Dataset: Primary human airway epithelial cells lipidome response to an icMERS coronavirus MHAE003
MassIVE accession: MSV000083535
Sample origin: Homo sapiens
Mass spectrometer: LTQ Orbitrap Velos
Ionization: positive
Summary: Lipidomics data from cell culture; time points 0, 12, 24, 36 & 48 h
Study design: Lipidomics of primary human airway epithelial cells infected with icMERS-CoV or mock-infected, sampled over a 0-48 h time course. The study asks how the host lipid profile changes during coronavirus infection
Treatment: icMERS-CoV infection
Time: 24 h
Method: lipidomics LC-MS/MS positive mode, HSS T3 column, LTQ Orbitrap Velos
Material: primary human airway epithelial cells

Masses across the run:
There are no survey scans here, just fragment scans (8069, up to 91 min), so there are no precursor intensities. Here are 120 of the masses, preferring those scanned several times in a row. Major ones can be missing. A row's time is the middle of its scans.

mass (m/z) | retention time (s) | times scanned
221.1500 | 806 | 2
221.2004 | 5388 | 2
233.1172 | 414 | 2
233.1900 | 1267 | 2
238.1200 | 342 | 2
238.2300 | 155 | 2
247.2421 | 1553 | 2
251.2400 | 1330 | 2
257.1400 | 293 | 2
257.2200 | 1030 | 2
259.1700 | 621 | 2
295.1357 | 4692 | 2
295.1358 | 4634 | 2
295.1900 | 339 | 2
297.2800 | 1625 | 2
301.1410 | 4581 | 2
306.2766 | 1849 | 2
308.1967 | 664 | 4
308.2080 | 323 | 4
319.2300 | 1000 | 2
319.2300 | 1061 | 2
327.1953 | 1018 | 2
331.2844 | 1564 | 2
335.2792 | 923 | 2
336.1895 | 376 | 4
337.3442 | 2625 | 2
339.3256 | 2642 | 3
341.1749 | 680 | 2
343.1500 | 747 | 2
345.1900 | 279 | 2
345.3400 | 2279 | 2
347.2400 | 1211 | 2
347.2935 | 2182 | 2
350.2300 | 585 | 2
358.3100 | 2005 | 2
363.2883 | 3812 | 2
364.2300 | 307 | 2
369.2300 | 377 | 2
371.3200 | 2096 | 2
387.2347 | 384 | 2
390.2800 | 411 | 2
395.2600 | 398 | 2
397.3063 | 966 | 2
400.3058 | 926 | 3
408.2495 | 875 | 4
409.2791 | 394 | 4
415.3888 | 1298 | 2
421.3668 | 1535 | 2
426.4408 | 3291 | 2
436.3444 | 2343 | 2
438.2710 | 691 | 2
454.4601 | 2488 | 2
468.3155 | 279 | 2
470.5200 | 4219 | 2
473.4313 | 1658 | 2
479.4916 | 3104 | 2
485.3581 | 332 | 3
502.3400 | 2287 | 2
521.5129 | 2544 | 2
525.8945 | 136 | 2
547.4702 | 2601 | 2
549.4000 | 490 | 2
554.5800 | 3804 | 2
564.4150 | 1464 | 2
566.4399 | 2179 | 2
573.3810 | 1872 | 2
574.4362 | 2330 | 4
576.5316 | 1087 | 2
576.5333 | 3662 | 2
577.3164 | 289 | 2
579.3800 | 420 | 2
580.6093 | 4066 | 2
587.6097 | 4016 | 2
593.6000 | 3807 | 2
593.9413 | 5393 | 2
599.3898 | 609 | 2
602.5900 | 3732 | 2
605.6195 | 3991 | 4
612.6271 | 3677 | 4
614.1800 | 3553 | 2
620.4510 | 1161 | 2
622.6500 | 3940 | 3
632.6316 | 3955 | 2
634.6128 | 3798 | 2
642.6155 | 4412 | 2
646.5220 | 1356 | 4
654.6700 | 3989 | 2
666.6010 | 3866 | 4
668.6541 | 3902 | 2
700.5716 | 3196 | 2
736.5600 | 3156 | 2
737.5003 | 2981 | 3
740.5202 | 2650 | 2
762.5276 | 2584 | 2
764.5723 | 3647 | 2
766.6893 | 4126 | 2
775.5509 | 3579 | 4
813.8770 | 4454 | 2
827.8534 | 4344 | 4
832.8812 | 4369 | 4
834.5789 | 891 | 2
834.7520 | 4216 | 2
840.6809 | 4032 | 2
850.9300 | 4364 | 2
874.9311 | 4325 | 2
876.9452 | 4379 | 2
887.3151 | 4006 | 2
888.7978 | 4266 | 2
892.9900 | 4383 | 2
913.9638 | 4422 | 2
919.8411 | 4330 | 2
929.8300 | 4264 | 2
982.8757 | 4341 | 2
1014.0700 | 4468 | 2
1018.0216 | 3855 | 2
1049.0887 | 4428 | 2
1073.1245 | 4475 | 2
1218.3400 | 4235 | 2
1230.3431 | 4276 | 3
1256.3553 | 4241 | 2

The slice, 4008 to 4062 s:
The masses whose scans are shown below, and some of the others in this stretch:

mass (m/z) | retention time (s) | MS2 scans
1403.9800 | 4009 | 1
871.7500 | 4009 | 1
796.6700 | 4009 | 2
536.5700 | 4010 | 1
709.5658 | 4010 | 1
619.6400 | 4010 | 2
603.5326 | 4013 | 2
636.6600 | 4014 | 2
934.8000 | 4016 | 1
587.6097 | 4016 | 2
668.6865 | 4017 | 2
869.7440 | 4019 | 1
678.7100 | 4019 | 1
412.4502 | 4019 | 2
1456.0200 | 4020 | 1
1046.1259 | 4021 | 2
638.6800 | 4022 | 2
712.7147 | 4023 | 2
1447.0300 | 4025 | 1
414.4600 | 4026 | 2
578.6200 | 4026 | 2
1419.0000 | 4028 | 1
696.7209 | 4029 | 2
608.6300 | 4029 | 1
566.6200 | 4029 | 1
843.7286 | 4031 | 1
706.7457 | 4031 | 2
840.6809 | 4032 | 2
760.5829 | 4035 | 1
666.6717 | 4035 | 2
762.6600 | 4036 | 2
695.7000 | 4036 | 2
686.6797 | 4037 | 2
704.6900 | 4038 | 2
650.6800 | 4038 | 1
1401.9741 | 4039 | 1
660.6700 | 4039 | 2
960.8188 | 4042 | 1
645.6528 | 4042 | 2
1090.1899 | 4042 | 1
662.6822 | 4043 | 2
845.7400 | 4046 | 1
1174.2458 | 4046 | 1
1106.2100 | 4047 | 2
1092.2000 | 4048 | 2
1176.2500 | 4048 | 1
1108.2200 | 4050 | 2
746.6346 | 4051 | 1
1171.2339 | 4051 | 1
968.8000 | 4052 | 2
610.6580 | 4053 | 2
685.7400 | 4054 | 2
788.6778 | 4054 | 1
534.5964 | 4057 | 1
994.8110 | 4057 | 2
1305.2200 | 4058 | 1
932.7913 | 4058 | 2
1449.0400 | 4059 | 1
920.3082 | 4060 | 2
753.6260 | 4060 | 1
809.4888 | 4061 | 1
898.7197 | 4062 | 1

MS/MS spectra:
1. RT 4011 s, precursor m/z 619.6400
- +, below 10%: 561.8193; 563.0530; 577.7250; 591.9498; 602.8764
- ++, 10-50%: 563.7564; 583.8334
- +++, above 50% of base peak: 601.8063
Ion formula C42H83O2+; adduct and structure open. This scan alone may not settle the call.

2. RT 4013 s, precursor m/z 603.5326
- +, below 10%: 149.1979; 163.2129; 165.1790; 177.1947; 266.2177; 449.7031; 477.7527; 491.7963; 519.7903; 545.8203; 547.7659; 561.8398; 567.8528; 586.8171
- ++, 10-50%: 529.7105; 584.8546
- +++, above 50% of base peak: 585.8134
Ion formula C39H71O4+; adduct and structure open. This scan alone may not settle the call.

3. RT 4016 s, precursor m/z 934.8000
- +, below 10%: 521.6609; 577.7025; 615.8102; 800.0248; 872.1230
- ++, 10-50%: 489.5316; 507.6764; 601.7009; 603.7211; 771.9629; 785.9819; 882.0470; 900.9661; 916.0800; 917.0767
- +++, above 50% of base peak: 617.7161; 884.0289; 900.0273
Ion formula probably C57H108NO8+. This scan alone may not settle the call. Some main peaks are unassigned, so the spectrum may be mixed.

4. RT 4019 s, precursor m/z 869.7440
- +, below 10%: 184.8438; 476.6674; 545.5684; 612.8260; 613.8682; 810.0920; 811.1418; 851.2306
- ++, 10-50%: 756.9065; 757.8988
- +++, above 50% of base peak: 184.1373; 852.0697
Likely the lipid SM 46:2;O2 (C51H101N2O6P, [M+H]+). This scan alone may not settle the call. Confidence 0.70.
Assigned peaks: 545.5684 = C38H73O+

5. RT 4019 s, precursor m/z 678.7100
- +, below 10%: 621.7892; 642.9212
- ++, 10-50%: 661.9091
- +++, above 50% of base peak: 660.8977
Likely inorganic or metal-containing ion. This scan alone may not settle the call. Confidence 0.78.

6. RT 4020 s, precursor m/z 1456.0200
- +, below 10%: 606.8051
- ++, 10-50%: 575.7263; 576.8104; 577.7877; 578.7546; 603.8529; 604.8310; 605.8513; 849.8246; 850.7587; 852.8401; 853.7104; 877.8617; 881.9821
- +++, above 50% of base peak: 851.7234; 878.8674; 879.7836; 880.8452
Ion formula probably C81H149O17P2+. Another ion of the same compound would help confirm this. Some main peaks are unassigned, so the spectrum may be mixed.

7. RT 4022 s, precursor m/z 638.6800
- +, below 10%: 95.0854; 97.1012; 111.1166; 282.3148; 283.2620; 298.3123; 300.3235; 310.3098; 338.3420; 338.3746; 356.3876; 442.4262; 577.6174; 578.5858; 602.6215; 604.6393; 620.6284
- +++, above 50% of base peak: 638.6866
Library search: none. No confident formula. Small ions: 111.1166 C8H15+, 97.1012 C7H13+, 95.0854 C7H11+.

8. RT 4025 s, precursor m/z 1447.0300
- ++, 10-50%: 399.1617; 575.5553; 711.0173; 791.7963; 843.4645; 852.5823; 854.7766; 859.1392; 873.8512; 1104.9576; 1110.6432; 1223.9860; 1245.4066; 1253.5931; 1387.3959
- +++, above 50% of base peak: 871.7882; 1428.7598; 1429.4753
Ion formula probably C79H150NO17P2+. Another ion of the same compound would help confirm this. Some main peaks are unassigned, so the spectrum may be mixed.

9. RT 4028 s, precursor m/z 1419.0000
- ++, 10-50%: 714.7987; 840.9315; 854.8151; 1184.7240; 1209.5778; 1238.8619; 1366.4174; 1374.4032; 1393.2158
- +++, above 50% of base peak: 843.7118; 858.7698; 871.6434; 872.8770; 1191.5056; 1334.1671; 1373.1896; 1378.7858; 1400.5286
Ion formula probably C77H146NO17P2+. This scan alone may not settle the call. Some main peaks are unassigned, so the spectrum may be mixed.

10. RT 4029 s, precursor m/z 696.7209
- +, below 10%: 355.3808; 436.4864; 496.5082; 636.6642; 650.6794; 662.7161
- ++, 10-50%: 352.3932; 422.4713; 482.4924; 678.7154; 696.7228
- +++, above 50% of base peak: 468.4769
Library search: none. Ranked ion formulas (unconfirmed): C45H94NO3+ 0.51. If C45H94NO3+: assigned product ions: 678.7154 C45H92NO2+, 650.6794 C43H88NO2+, 636.6642 C42H86NO2+, 496.5082 C32H66NO2+, 482.4924 C31H64NO2+, 468.4769 C30H62NO2+, 436.4864 C30H62N+, 422.4713 C29H60N+, 352.3932 C24H50N+.

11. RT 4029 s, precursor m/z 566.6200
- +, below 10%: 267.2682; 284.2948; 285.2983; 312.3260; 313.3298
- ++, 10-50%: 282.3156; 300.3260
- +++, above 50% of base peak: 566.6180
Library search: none. Ranked ion formulas (unconfirmed): C38H80NO+ 0.51. If right, neutral C38H79NO, [M+H]+. If C38H80NO+: peaks explained: 312.3260 C20H42NO+, 300.3260 C19H42NO+, 284.2948 C18H38NO+, 282.3156 C19H40N+, 267.2682 C18H35O+.

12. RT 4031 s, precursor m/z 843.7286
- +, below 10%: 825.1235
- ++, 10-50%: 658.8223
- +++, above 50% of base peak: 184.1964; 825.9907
Ion formula C49H100N2O6P+; adduct and structure open. This scan alone may not settle the call. Some main peaks are unassigned, so the spectrum may be mixed.

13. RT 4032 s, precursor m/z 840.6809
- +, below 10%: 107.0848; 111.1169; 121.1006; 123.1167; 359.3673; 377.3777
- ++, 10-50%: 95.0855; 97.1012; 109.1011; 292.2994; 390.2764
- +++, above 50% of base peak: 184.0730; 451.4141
Ion formula C49H95NO7P+; adduct and structure open. Confidence 0.97. Likely class: Glycerophospholipids.
Assigned peaks: 451.4141 = C29H55O3+; 377.3777 = C26H49O+; 359.3673 = C26H47+; 292.2994 = C20H38N+; 184.0730 = C5H15NO4P+; 123.1167 = C9H15+; 121.1006 = C9H13+; 111.1169 = C8H15+; 109.1011 = C8H13+; 107.0848 = C8H11+; 97.1012 = C7H13+; 95.0855 = C7H11+

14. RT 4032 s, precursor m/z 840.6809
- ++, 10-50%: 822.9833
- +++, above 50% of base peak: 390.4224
A weak lead: PA O-46:4, C49H91O7P, [M+NH4]+. Confidence 0.51.

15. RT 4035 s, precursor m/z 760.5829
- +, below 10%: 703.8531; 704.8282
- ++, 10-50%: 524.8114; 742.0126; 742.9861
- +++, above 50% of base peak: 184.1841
Ion formula probably C42H83NO8P+. Some main peaks are unassigned, so the spectrum may be mixed.

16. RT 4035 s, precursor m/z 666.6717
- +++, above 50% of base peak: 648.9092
Ion formula C43H88NO3+; adduct and structure open. This scan alone may not settle the call. Some main peaks are unassigned, so the spectrum may be mixed.

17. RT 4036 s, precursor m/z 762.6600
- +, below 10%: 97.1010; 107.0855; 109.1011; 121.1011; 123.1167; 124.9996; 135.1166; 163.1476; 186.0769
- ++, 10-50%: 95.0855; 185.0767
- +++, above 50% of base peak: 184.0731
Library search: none. No confident formula. Small ions: 135.1166 C10H15+, 121.1011 C9H13+, 109.1011 C8H13+, 95.0855 C7H11+.

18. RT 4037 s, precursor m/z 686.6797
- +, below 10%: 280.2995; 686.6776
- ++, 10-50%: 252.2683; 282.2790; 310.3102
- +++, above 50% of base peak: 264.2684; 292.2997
Cer 46:2;O2, C46H89NO3, [M+H-H2O]+; ceramide by its class-specific fragments.
Assigned peaks: 686.6776 = C46H88NO2+ precursor; 310.3102 = C20H40NO+; 292.2997 = C20H38N+; 282.2790 = C18H36NO+; 280.2995 = C19H38N+; 264.2684 = C18H34N+; 252.2683 = C17H34N+

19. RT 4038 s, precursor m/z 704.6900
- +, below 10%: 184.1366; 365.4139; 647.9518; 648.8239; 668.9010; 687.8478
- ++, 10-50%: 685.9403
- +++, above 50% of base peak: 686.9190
Ion formula probably C46H90NO3+. Another ion of the same compound would help confirm this.

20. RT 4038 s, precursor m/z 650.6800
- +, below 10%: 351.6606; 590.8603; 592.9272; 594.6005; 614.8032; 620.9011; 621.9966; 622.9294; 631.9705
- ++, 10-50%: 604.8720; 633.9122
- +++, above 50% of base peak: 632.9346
Ion formula probably C43H88NO2+. This scan alone may not settle the call.

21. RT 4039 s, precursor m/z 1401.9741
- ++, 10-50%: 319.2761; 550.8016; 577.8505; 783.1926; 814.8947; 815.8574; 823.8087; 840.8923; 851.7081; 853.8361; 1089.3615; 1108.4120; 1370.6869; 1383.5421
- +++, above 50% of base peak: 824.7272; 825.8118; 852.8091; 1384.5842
Ion formula probably C77H143O17P2+. Another ion of the same compound would help confirm this. Some main peaks are unassigned, so the spectrum may be mixed.

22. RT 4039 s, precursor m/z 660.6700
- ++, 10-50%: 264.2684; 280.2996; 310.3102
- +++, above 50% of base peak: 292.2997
Likely the lipid Cer 44:1;O2 (C44H87NO3, [M+H-H2O]+). Confidence 0.81.
Assigned peaks: 310.3102 = C20H40NO+; 292.2997 = C20H38N+; 280.2996 = C19H38N+; 264.2684 = C18H34N+

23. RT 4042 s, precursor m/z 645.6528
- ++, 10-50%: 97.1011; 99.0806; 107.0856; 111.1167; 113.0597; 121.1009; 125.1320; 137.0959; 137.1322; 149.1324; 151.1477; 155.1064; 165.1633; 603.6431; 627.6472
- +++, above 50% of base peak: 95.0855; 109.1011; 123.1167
Ion formula probably C44H85O2+. Confidence 0.64.
Assigned peaks: 627.6472 = C44H83O+ (loss of H2O); 603.6431 = C42H83O+ (loss of C2H2O); 165.1633 = C12H21+; 155.1064 = C9H15O2+; 151.1477 = C11H19+; 149.1324 = C11H17+; 137.1322 = C10H17+; 137.0959 = C9H13O+; 125.1320 = C9H17+; 123.1167 = C9H15+; 121.1009 = C9H13+; 113.0597 = C6H9O2+; 111.1167 = C8H15+; 109.1011 = C8H13+; 107.0856 = C8H11+; 99.0806 = C6H11O+; 97.1011 = C7H13+; 95.0855 = C7H11+

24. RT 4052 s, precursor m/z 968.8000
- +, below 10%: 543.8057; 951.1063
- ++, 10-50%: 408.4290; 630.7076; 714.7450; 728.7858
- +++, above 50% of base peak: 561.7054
Ion formula probably C57H111NO8P+. This scan alone may not settle the call.

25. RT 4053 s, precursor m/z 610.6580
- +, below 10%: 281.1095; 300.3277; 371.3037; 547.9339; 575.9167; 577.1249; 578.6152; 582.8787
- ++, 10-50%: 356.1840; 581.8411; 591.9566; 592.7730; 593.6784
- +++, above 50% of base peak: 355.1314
Likely siloxane background ion. This scan alone may not settle the call. Confidence 0.93.

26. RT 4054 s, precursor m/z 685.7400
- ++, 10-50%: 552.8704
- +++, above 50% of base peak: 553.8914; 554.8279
Likely inorganic or metal-containing ion. This scan alone may not settle the call. Confidence 0.66.

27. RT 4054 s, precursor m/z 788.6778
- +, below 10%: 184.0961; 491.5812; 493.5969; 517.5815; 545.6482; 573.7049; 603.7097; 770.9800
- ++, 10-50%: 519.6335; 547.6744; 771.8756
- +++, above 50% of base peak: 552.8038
Ion formula probably C49H90NO6+. This scan alone may not settle the call. Some main peaks are unassigned, so the spectrum may be mixed.

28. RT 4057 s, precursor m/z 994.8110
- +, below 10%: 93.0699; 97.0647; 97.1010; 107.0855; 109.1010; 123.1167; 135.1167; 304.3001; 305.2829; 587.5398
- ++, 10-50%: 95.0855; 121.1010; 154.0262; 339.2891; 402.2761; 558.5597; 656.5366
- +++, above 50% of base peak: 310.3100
Ion C59H113NO8P+, likely [M+H]+ of C59H112NO8P; structure open. Confidence 0.77.
Assigned peaks: 656.5366 = C38H75NO5P+; 587.5398 = C39H71O3+; 558.5597 = C38H72NO+; 339.2891 = C21H39O3+; 310.3100 = C20H40NO+; 305.2829 = C21H37O+; 304.3001 = C21H38N+; 154.0262 = C3H9NO4P+; 135.1167 = C10H15+; 123.1167 = C9H15+; 121.1010 = C9H13+; 109.1010 = C8H13+; 107.0855 = C8H11+; 97.1010 = C7H13+; 97.0647 = C6H9O+; 95.0855 = C7H11+; 93.0699 = C7H9+

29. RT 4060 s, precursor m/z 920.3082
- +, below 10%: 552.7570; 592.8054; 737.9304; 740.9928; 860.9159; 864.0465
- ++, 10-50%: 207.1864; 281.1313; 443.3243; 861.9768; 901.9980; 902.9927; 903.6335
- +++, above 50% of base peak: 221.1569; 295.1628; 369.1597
Ion formula probably C39H54NO24+. This scan alone may not settle the call.

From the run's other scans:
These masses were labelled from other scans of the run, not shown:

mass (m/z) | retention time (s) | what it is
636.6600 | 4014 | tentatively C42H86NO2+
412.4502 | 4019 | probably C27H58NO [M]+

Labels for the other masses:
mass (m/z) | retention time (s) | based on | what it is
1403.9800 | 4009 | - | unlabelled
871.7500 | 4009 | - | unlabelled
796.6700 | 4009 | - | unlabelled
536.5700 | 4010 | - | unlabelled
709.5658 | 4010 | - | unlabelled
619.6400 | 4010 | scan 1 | probably C42H83O2+
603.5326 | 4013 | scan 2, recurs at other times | probably C39H71O4+ (perhaps background, or a peak's tail)
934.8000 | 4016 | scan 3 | tentatively C57H108NO8+ (the spectrum may be mixed)
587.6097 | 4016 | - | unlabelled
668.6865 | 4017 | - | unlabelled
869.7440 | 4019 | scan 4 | likely SM 46:2;O2, C51H101N2O6P [M+H]+
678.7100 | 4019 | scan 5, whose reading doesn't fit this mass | unlabelled
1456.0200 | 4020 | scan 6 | tentatively C81H149O17P2+ (the spectrum may be mixed)
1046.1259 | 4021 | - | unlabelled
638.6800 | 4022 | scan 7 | unlabelled
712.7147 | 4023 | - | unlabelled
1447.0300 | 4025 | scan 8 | tentatively C79H150NO17P2+ (the spectrum may be mixed)
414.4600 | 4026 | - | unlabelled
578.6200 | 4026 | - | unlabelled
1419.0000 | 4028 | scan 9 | tentatively C77H146NO17P2+ (the spectrum may be mixed)
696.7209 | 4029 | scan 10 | unlabelled
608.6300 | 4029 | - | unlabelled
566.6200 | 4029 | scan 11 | unlabelled
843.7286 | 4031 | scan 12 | probably C49H100N2O6P+ (the spectrum may be mixed)
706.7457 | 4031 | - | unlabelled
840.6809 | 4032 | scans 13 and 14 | tentatively PA O-46:4, C49H91O7P [M+NH4]+
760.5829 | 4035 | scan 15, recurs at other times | tentatively C42H83NO8P+ (the spectrum may be mixed) (perhaps background, or a peak's tail)
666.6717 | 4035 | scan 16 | probably C43H88NO3+ (the spectrum may be mixed)
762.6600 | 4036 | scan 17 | unlabelled
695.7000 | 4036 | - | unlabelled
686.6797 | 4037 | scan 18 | Cer 46:2;O2, C46H89NO3 [M+H-H2O]+
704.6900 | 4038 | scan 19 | tentatively C46H90NO3+
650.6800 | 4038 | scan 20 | tentatively C43H88NO2+
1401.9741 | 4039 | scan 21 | tentatively C77H143O17P2+ (the spectrum may be mixed)
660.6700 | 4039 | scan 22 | likely Cer 44:1;O2, C44H87NO3 [M+H-H2O]+
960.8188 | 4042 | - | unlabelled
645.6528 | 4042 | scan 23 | tentatively C44H85O2+
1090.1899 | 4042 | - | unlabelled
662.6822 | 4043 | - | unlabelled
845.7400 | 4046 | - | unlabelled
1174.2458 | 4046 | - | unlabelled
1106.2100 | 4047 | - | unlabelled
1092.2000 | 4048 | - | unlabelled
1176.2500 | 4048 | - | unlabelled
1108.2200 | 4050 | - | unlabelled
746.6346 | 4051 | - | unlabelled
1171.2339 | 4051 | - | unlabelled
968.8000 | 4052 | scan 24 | tentatively C57H111NO8P+
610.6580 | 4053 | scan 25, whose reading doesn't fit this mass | unlabelled
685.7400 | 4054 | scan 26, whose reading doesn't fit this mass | unlabelled
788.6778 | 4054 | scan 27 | tentatively C49H90NO6+ (the spectrum may be mixed)
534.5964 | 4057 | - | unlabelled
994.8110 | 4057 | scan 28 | probably C59H112NO8P [M+H]+
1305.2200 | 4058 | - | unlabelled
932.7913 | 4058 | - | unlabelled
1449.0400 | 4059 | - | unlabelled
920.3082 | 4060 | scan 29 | tentatively C39H54NO24+
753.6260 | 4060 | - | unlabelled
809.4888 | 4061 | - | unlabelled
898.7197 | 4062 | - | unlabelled